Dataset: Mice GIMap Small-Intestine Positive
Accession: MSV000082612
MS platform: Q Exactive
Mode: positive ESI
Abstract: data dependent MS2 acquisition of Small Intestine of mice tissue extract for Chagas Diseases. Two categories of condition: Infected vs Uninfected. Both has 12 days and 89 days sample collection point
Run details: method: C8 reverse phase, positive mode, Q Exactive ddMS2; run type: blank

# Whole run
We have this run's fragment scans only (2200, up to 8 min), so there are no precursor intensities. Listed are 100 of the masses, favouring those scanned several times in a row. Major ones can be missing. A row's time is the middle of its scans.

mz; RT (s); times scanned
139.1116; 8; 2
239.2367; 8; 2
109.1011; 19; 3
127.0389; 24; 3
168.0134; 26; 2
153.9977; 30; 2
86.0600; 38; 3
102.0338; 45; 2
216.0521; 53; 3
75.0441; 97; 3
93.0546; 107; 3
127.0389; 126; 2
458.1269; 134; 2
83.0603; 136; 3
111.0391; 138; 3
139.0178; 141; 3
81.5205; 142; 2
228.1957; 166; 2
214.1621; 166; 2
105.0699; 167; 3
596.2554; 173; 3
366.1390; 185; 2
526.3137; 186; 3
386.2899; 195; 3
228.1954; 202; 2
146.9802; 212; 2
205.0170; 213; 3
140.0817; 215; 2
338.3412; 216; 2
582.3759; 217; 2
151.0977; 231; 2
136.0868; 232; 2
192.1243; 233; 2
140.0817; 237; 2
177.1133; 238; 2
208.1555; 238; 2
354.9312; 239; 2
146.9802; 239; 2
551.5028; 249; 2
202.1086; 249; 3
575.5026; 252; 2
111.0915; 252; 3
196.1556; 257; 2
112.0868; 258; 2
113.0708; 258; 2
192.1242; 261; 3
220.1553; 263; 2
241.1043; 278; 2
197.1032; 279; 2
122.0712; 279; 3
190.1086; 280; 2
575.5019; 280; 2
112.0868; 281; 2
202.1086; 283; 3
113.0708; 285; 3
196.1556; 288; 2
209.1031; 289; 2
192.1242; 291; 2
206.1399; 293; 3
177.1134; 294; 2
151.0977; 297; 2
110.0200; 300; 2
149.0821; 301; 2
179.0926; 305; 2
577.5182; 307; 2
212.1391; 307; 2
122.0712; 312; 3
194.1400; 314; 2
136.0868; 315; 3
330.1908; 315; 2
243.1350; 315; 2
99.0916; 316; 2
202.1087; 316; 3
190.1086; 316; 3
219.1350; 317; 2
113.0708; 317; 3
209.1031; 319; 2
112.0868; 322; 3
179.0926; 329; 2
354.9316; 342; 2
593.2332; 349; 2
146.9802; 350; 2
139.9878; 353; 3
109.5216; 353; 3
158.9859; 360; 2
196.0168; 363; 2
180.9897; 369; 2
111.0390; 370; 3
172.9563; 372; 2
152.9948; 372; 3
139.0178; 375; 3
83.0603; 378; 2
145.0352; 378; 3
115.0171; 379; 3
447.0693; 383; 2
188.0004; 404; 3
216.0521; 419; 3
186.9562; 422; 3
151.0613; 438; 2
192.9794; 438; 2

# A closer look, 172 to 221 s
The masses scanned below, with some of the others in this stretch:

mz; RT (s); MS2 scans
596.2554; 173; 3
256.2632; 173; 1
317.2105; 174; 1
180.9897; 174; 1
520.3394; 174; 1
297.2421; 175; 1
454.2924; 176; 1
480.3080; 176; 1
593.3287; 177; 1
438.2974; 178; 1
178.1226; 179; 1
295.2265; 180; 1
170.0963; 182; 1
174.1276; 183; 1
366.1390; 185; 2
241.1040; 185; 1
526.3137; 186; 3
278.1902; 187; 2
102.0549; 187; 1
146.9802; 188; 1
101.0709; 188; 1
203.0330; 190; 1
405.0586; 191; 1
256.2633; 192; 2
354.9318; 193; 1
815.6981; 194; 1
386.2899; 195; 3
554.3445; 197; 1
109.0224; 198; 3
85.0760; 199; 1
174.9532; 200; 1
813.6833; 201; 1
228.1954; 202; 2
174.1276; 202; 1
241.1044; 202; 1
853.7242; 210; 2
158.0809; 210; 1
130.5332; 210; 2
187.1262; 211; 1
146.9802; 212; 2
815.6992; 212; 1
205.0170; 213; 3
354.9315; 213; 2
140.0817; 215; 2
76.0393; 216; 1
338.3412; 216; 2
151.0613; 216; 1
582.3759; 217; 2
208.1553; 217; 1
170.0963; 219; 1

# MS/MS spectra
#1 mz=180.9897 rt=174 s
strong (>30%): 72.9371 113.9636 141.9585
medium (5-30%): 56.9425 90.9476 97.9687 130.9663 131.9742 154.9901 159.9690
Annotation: Likely inorganic or metal-containing ion. (p = 0.80)

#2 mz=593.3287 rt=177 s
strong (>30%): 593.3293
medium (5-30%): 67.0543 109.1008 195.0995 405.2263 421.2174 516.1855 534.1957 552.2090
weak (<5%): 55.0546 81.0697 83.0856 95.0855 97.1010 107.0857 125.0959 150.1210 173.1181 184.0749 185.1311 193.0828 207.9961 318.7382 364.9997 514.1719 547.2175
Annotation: Best ion formula, uncertain: C30H50NaO10+. (p = 0.54).
Annotated peaks:
55.0546 C4H7+
67.0543 C5H7+
81.0697 C6H9+
83.0856 C6H11+
95.0855 C7H11+
97.1010 C7H13+
107.0857 C8H11+
109.1008 C8H13+
125.0959 C8H13O+
173.1181 C9H17O3+
193.0828 C9H14NaO3+
195.0995 C9H16NaO3+
405.2263 C23H33O6+
593.3293 precursor

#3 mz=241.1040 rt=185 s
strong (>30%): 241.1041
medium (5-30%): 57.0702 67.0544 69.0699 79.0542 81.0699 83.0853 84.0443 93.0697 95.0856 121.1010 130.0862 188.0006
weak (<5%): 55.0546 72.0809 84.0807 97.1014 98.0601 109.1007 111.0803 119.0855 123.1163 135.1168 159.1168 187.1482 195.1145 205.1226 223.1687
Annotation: Low-mass fragments fit 111.0803 C7H11O+, 109.1007 C8H13+, 98.0601 C5H8NO+, 97.1014 C7H13+, 95.0856 C7H11+, 84.0807 C5H10N+, 84.0443 C4H6NO+, 83.0853 C6H11+, 81.0699 C6H9+, 79.0542 C6H7+, 69.0699 C5H9+, 67.0544 C5H7+, 57.0702 C4H9+, 55.0546 C4H7+.

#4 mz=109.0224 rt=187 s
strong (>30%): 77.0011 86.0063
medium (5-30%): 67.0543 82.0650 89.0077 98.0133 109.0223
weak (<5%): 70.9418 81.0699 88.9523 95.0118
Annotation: Unknown.

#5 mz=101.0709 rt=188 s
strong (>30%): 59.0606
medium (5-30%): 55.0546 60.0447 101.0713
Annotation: Likely formula C4H8N2O ([M+H]+, ion C4H9N2O+). (p = 0.90).
Chance of each structure for C4H8N2O [M+H]+:
CC(=O)N(C)C=N (in silico) (0.20)
not listed (0.80)
Annotated peaks:
59.0606 C2H7N2+ (loss of C2H2O)
60.0447 C2H6NO+ (loss of C2H3N)
101.0713 precursor

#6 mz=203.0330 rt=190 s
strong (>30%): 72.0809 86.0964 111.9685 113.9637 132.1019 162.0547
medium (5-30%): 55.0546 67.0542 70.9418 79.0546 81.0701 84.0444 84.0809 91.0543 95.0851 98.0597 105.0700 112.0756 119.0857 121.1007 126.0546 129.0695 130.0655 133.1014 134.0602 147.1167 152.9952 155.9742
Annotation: Low-mass fragments fit 126.0546 C6H8NO2+, 98.0597 C5H8NO+, 91.0543 C7H7+, 84.0444 C4H6NO+, 79.0546 C6H7+, 67.0542 C5H7+.

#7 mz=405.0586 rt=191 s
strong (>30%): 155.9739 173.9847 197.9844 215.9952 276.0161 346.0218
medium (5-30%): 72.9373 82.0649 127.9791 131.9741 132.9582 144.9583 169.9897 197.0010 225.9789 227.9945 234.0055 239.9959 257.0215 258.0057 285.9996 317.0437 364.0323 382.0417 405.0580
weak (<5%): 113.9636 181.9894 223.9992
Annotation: Losses from the precursor: C5H7NO3 to 276.0161. Low-mass fragments fit 82.0649 C5H8N+. Formula candidates: C14H20Cl2N2NaO6+ 0.08.

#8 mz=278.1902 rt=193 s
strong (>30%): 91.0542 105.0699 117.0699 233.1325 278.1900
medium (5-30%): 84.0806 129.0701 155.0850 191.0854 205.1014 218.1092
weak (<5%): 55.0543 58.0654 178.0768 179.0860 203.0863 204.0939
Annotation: C20H23N, seen as [M+H]+. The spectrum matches Amitriptyline, CN(C)CCC=C1c2ccccc2CCc2ccccc21 (MSI level 2). Belongs to Dibenzocycloheptenes.
Annotated peaks:
58.0654 C3H8N+ dimethyliminium
84.0806 C5H10N+ (loss of C15H14)
91.0542 C7H7+ benzyl/tropylium
105.0699 C8H9+ (loss of C12H15N)
117.0699 C9H9+ (loss of C11H15N)
129.0701 C10H9+ (loss of C10H15N)
155.0850 C12H11+ (loss of C8H13N)
179.0860 C14H11+ (loss of C6H13N)
191.0854 C15H11+ (loss of C5H13N)
205.1014 C16H13+ (loss of C4H11N)
218.1092 C17H14+•
233.1325 C18H17+ (loss of C2H7N)
278.1900 precursor

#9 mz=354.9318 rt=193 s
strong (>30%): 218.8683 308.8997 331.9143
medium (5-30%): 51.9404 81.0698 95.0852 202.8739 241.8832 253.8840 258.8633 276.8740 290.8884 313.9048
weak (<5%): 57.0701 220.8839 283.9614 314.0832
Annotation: Likely inorganic or metal-containing ion. (p = 0.80)

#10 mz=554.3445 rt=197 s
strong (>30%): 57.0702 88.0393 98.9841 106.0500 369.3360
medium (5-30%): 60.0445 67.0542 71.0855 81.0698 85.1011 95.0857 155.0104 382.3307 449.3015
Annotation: Lipid LPS 20:0 (C26H52NO9P, [M+H]+); chains and positions are not fixed. (p = 0.95).
Annotated peaks:
57.0702 C4H9+
60.0445 C2H6NO+
67.0542 C5H7+
71.0855 C5H11+
81.0698 C6H9+
85.1011 C6H13+
88.0393 C3H6NO2+
95.0857 C7H11+
98.9841 H4O4P+
106.0500 C3H8NO3+
155.0104 C3H8O5P+
369.3360 C23H45O3+ (loss of C3H8NO6P)
382.3307 C23H44NO3+ (loss of C3H9O6P)
449.3015 C23H46O6P+ (loss of C3H7NO3)

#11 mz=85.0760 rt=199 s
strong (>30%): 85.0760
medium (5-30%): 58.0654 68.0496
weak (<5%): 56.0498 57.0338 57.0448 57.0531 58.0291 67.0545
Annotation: Ion formula C4H9N2+; adduct and structure open. Possibly formed in the source. (p = 0.98).
Annotated peaks:
56.0498 C3H6N+ (loss of CH3N)
57.0448 C2H5N2+ (loss of C2H4)
58.0654 C3H8N+ (loss of HCN)
68.0496 C4H6N+ (loss of NH3)
85.0760 precursor

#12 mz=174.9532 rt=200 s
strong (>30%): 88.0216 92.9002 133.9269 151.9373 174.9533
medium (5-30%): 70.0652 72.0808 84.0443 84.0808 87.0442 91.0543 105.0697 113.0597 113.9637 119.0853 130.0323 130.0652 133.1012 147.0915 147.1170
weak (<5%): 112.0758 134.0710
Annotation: Not annotated.

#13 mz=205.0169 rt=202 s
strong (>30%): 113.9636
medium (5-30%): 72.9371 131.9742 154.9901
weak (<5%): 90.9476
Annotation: Likely inorganic or metal-containing ion. (p = 0.80)

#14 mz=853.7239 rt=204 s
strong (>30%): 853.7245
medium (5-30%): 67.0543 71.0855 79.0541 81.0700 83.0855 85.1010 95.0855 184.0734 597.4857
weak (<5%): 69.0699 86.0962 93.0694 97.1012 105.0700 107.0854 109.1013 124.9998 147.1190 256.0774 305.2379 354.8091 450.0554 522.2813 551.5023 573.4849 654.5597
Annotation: Low-mass fragments fit 109.1013 C8H13+, 107.0854 C8H11+, 105.0700 C8H9+, 97.1012 C7H13+, 95.0855 C7H11+, 93.0694 C7H9+, 86.0962 C5H12N+, 85.1010 C6H13+, 83.0855 C6H11+, 81.0700 C6H9+, 79.0541 C6H7+, 71.0855 C5H11+, 69.0699 C5H9+, 67.0543 C5H7+.

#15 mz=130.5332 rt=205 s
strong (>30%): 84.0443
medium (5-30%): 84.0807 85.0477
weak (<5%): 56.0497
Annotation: No annotation.

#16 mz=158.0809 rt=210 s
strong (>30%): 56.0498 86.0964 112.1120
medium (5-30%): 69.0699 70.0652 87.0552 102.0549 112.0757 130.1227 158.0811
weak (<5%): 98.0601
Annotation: Likely formula C7H11NO3 ([M+H]+, ion C7H12NO3+). (p = 0.74).
Annotated peaks:
56.0498 C3H6N+ (loss of C4H6O3)
69.0699 C5H9+ (loss of C2H3NO3)
70.0652 C4H8N+ (loss of C3H4O3)
86.0964 C5H12N+ (loss of C2O3)
98.0601 C5H8NO+ (loss of C2H4O2)
102.0549 C4H8NO2+ (loss of C3H4O)
112.0757 C6H10NO+ (loss of CH2O2)
158.0811 precursor

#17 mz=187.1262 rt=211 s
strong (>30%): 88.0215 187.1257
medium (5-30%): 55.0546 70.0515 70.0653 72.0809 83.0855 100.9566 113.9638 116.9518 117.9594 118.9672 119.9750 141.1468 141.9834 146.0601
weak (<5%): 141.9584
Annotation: Best ion formula, uncertain: C9H19N2S+. (p = 0.58).
Chance of each structure for C9H18N2S [M+H]+:
3-cyclohexyl-1,1-dimethylthiourea, CN(C)C(=S)NC1CCCCC1 (0.52)
not listed (0.48)
Annotated peaks:
55.0546 C4H7+ (loss of C5H12N2S)
70.0653 C4H8N+ (loss of C5H11NS)
72.0809 C4H10N+ (loss of C5H9NS)
83.0855 C6H11+ (loss of C3H8N2S)
88.0215 C3H6NS+ (loss of C6H13N)
187.1257 precursor

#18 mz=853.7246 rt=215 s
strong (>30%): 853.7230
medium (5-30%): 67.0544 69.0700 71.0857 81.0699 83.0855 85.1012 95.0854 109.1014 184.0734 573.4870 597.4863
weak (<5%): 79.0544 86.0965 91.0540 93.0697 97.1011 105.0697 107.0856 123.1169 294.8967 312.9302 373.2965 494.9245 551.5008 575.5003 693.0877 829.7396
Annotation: Low-mass fragments fit 123.1169 C9H15+, 109.1014 C8H13+, 107.0856 C8H11+, 105.0697 C8H9+, 97.1011 C7H13+, 95.0854 C7H11+, 93.0697 C7H9+, 91.0540 C7H7+, 86.0965 C5H12N+, 85.1012 C6H13+, 83.0855 C6H11+, 81.0699 C6H9+, 79.0544 C6H7+, 71.0857 C5H11+, 69.0700 C5H9+, 67.0544 C5H7+.

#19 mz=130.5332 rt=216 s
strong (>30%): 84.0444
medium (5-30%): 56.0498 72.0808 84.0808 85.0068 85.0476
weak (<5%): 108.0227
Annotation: No annotation.

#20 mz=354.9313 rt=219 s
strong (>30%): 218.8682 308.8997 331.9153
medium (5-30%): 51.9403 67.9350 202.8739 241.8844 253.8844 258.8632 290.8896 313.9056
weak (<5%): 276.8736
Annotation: Likely inorganic or metal-containing ion. (p = 0.80)

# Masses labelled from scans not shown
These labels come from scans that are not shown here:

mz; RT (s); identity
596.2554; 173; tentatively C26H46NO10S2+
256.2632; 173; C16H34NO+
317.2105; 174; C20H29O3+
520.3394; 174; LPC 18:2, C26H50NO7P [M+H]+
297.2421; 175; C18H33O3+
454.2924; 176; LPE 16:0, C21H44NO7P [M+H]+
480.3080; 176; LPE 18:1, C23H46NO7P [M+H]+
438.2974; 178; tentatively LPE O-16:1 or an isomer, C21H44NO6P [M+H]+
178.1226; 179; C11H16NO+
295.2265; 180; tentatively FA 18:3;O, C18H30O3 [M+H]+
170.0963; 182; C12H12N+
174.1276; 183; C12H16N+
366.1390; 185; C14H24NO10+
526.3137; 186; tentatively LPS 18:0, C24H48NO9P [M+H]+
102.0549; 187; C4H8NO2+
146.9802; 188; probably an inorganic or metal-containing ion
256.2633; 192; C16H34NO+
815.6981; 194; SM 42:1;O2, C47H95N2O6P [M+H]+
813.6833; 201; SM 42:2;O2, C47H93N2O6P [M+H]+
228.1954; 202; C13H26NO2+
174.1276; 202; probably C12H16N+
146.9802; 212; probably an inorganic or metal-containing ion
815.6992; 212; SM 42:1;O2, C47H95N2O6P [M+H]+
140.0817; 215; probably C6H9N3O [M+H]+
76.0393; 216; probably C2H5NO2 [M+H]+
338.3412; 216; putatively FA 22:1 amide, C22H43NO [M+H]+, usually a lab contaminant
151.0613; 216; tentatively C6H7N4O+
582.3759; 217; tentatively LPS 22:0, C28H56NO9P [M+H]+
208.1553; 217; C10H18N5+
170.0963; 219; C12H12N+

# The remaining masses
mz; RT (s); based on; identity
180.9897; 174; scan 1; probably an inorganic or metal-containing ion
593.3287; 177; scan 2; tentatively C30H50NaO10+
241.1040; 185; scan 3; unknown
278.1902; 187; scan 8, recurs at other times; putatively Amitriptyline, C20H23N [M+H]+ (perhaps background, or a peak's tail)
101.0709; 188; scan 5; probably C4H8N2O [M+H]+
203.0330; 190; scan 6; unknown
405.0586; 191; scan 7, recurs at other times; unknown (perhaps background, or a peak's tail)
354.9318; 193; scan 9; probably an inorganic or metal-containing ion
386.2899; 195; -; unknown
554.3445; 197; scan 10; LPS 20:0, C26H52NO9P [M+H]+
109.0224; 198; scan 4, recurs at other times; unknown (perhaps background, or a peak's tail)
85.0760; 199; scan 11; probably C4H9N2+
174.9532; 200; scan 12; unknown
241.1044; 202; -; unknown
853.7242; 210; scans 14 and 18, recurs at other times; unknown (perhaps background, or a peak's tail)
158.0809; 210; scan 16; probably C7H11NO3 [M+H]+
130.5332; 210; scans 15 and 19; unknown
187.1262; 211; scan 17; tentatively C9H19N2S+
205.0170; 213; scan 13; probably an inorganic or metal-containing ion
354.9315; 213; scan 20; probably an inorganic or metal-containing ion